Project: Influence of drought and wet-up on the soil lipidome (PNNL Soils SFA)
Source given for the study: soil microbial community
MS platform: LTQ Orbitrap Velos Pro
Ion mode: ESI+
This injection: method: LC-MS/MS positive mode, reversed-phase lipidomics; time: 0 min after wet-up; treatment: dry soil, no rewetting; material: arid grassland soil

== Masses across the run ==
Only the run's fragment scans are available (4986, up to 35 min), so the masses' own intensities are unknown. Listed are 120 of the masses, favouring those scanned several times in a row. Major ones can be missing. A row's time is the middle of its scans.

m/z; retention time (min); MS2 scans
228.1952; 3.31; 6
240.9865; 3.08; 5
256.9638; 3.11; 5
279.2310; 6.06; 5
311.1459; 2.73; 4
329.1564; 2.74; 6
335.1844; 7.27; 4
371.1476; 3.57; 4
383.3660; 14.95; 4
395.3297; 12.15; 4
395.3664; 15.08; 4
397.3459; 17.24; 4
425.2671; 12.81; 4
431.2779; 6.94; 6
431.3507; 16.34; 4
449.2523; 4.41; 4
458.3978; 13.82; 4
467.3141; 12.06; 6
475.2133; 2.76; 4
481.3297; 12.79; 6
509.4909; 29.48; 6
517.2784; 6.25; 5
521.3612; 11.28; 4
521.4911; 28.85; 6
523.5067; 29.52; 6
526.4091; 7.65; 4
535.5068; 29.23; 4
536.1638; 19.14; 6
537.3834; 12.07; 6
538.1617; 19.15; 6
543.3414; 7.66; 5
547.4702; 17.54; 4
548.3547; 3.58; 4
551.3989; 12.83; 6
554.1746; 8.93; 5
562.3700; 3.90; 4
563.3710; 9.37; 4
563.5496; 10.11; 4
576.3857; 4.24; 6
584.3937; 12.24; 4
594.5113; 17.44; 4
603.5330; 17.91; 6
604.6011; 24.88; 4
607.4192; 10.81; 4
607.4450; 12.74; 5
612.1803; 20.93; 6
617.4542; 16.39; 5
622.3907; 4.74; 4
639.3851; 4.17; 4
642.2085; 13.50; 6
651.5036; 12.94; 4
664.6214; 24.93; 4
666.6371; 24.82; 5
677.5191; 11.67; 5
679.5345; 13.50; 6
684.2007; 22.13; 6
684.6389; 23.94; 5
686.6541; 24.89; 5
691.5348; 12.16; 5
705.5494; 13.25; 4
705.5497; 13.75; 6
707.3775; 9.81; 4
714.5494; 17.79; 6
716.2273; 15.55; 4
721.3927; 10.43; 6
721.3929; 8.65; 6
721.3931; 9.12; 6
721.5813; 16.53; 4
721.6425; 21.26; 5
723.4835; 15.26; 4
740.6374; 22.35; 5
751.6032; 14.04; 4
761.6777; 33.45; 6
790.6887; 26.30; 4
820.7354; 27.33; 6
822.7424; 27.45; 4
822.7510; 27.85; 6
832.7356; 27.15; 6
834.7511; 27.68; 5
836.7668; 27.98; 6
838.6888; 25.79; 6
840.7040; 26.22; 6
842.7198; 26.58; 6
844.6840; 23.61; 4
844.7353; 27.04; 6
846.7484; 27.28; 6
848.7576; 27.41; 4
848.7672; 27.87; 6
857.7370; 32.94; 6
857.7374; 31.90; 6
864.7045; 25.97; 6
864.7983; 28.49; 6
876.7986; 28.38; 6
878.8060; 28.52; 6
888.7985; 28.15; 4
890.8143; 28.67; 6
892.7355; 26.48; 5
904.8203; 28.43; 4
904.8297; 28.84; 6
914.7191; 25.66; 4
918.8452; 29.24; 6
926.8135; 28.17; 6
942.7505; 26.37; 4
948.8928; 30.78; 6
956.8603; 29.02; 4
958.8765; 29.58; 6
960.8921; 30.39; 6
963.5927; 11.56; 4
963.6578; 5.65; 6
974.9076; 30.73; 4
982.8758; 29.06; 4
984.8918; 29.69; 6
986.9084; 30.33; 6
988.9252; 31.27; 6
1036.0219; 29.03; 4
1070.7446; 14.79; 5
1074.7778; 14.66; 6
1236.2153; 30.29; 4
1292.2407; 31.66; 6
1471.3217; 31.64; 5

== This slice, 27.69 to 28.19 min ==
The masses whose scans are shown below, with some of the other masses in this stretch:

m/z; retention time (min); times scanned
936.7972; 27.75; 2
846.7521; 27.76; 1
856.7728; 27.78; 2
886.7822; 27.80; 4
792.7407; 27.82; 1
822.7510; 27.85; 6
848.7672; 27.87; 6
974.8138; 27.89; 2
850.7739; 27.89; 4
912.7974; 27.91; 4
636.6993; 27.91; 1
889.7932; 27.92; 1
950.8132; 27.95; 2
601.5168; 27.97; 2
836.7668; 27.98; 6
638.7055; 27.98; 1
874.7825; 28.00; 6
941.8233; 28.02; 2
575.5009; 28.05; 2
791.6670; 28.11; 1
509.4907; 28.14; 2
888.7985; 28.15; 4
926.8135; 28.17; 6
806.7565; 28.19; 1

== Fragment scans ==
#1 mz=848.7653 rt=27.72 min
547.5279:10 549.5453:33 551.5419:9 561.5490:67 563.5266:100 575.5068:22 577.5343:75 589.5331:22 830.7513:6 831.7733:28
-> Best ion formula, uncertain: C53H102NO6+.

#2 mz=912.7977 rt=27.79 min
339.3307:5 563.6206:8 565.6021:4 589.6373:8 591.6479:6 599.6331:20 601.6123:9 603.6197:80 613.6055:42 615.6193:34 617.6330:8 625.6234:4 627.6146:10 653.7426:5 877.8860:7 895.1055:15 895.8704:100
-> Best ion formula, uncertain: C58H106NO6+. This scan alone may not settle the call.

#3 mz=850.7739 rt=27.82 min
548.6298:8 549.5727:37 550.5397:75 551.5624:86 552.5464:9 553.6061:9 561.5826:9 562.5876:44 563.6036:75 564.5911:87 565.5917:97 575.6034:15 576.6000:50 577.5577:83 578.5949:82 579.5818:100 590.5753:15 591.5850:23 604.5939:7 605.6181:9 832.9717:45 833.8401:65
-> Best ion formula, uncertain: C53H102NO6+. What was isolated is the M+2 isotope of that ion.

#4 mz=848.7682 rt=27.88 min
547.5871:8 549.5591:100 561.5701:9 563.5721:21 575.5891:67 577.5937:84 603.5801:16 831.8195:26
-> Best ion formula, uncertain: C53H102NO6+. This scan alone may not settle the call.

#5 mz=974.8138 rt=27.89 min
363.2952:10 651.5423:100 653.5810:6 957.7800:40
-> Best ion formula, uncertain: C63H108NO6+. This scan alone may not settle the call. (p = 0.75).
Peaks: 651.5423: C39H73NO6+•

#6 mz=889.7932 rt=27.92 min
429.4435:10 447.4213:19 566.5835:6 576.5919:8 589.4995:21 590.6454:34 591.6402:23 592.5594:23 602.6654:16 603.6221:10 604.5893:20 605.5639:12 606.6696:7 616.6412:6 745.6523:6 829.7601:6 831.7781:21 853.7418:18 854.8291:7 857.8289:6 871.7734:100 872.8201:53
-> Best ion formula, uncertain: C55H105N2O6+. Another ion of the same compound would help confirm this.

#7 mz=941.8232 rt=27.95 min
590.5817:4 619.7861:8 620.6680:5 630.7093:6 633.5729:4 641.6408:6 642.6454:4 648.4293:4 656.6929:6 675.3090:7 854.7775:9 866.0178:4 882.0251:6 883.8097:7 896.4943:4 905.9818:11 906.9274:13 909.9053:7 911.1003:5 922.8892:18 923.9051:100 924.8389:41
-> Best ion formula, uncertain: C59H109N2O6+. Another ion of the same compound would help confirm this.

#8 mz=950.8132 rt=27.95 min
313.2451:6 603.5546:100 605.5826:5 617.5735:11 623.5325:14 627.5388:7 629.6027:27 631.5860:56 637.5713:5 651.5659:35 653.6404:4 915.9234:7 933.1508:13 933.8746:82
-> Best ion formula, uncertain: C61H108NO6+.
Peaks: 653.6404: C42H85O4+; 651.5659: C44H75O3+; 631.5860: C38H79O6+; 617.5735: C40H75NO3+•; 605.5826: C40H77O3+; 603.5546: C36H75O6+

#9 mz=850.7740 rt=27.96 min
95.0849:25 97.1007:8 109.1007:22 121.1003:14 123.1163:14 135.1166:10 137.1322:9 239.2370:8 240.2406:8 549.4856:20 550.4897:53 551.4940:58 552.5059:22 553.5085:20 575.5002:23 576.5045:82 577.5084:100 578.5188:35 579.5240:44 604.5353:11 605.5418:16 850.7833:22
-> The ion is C53H102NO6+. What was isolated is the M+2 isotope of that ion.

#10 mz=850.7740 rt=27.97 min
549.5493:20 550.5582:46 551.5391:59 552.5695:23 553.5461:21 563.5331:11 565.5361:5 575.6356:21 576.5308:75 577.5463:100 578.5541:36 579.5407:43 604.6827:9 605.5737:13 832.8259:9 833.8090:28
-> The ion is C53H102NO6+. What was isolated is the M+2 isotope of that ion.

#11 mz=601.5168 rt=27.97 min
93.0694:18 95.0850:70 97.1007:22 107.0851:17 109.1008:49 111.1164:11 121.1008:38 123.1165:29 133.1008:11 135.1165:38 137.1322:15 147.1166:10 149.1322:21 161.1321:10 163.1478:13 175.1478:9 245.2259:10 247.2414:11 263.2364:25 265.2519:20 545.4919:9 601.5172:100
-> Best ion formula, uncertain: C39H69O4+. (p = 0.85).
Peaks: 601.5172: precursor; 545.4919: C36H65O3+ loss of C3H4O; 265.2519: C18H33O+; 263.2364: C18H31O+; 247.2414: C18H31+; 245.2259: C18H29+; 175.1478: C13H19+; 163.1478: C12H19+; 161.1321: C12H17+; 149.1322: C11H17+; 147.1166: C11H15+; 137.1322: C10H17+; 135.1165: C10H15+; 133.1008: C10H13+; 123.1165: C9H15+; 121.1008: C9H13+; 111.1164: C8H15+; 109.1008: C8H13+; 107.0851: C8H11+; 97.1007: C7H13+; 95.0850: C7H11+; 93.0694: C7H9+

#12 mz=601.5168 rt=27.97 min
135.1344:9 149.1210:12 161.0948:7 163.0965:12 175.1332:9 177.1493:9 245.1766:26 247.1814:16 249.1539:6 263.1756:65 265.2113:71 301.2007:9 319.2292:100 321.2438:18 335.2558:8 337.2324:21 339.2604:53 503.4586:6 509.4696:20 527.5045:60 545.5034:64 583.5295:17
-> Best ion formula, uncertain: C39H69O4+.

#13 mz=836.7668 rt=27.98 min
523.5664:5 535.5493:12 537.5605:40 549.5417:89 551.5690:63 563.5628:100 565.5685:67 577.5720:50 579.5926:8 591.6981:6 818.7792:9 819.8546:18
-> The ion is C52H102NO6+. This scan alone may not settle the call.

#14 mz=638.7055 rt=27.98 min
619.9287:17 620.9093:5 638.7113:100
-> Likely inorganic or metal-containing ion. This scan alone may not settle the call. (p = 0.78)

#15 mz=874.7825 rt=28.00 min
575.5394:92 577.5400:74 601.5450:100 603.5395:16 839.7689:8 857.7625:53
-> Best ion formula, uncertain: C55H104NO6+. (p = 0.82).
Peaks: 575.5394: C38H71O3+

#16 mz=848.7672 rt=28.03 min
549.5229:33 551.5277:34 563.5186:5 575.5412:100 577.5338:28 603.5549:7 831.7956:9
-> Best ion formula, uncertain: C53H102NO6+. This scan alone may not settle the call.

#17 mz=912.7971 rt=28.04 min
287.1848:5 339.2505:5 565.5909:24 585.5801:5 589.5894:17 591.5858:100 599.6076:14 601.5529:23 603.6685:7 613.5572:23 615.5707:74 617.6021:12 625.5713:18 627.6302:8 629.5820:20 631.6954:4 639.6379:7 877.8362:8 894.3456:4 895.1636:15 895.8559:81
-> Best ion formula, uncertain: C58H106NO6+.
Peaks: 629.5820: C42H77O3+; 617.6021: C45H77+; 615.5707: C41H75O3+; 601.5529: C40H73O3+; 591.5858: C43H75+; 589.5894: C40H77O2+; 585.5801: C37H77O4+; 565.5909: C38H77O2+; 339.2505: C20H35O4+; 287.1848: C15H27O5+

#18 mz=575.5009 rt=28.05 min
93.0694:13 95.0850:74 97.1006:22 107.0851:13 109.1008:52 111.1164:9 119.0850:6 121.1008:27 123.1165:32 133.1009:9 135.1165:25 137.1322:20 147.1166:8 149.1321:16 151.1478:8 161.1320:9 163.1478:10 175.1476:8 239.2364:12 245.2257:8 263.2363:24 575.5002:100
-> The ion is C37H67O4+. (p = 0.99). Likely class: Glycerolipids.
Peaks: 575.5002: precursor; 263.2363: C18H31O+; 245.2257: C18H29+; 239.2364: C16H31O+; 175.1476: C13H19+; 163.1478: C12H19+; 161.1320: C12H17+; 151.1478: C11H19+; 149.1321: C11H17+; 147.1166: C11H15+; 137.1322: C10H17+; 135.1165: C10H15+; 133.1009: C10H13+; 123.1165: C9H15+; 121.1008: C9H13+; 119.0850: C9H11+; 111.1164: C8H15+; 109.1008: C8H13+; 107.0851: C8H11+; 97.1006: C7H13+; 95.0850: C7H11+; 93.0694: C7H9+

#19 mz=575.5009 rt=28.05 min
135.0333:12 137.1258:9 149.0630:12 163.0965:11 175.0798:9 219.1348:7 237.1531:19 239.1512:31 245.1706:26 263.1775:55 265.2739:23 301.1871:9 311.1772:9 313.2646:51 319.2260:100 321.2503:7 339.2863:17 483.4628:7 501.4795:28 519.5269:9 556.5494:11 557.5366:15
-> Best ion formula, uncertain: C37H67O4+.

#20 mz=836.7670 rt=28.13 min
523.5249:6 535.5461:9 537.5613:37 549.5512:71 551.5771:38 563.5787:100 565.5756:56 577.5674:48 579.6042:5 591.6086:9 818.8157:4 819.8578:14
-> The ion is C52H102NO6+. This scan alone may not settle the call.

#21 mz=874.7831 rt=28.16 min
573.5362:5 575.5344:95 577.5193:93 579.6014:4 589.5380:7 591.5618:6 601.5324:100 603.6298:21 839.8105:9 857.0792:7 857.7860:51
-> Best ion formula, uncertain: C55H104NO6+.

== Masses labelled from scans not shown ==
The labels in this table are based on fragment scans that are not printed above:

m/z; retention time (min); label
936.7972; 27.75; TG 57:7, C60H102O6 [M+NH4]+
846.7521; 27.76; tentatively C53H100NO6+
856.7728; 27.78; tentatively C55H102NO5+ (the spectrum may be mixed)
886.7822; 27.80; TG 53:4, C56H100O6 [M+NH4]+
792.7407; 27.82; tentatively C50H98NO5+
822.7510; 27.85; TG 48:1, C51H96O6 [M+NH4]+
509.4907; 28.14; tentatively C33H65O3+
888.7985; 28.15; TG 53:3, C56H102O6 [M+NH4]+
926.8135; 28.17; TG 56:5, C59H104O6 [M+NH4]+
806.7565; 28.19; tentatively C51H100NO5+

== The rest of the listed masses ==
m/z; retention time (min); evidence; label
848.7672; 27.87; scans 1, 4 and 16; tentatively C53H102NO6+
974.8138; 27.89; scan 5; tentatively C63H108NO6+
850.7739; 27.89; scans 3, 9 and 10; perhaps an isotope peak of C53H102NO6+
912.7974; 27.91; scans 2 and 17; tentatively C58H106NO6+
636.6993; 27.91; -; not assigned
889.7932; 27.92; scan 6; tentatively C55H105N2O6+
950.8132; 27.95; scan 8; tentatively C61H108NO6+
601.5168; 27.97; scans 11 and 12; tentatively C39H69O4+
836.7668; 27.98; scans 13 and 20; probably C52H102NO6+
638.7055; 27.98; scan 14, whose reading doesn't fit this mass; not assigned
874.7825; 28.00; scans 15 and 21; tentatively C55H104NO6+
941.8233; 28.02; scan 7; tentatively C59H109N2O6+
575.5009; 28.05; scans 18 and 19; C37H67O4+
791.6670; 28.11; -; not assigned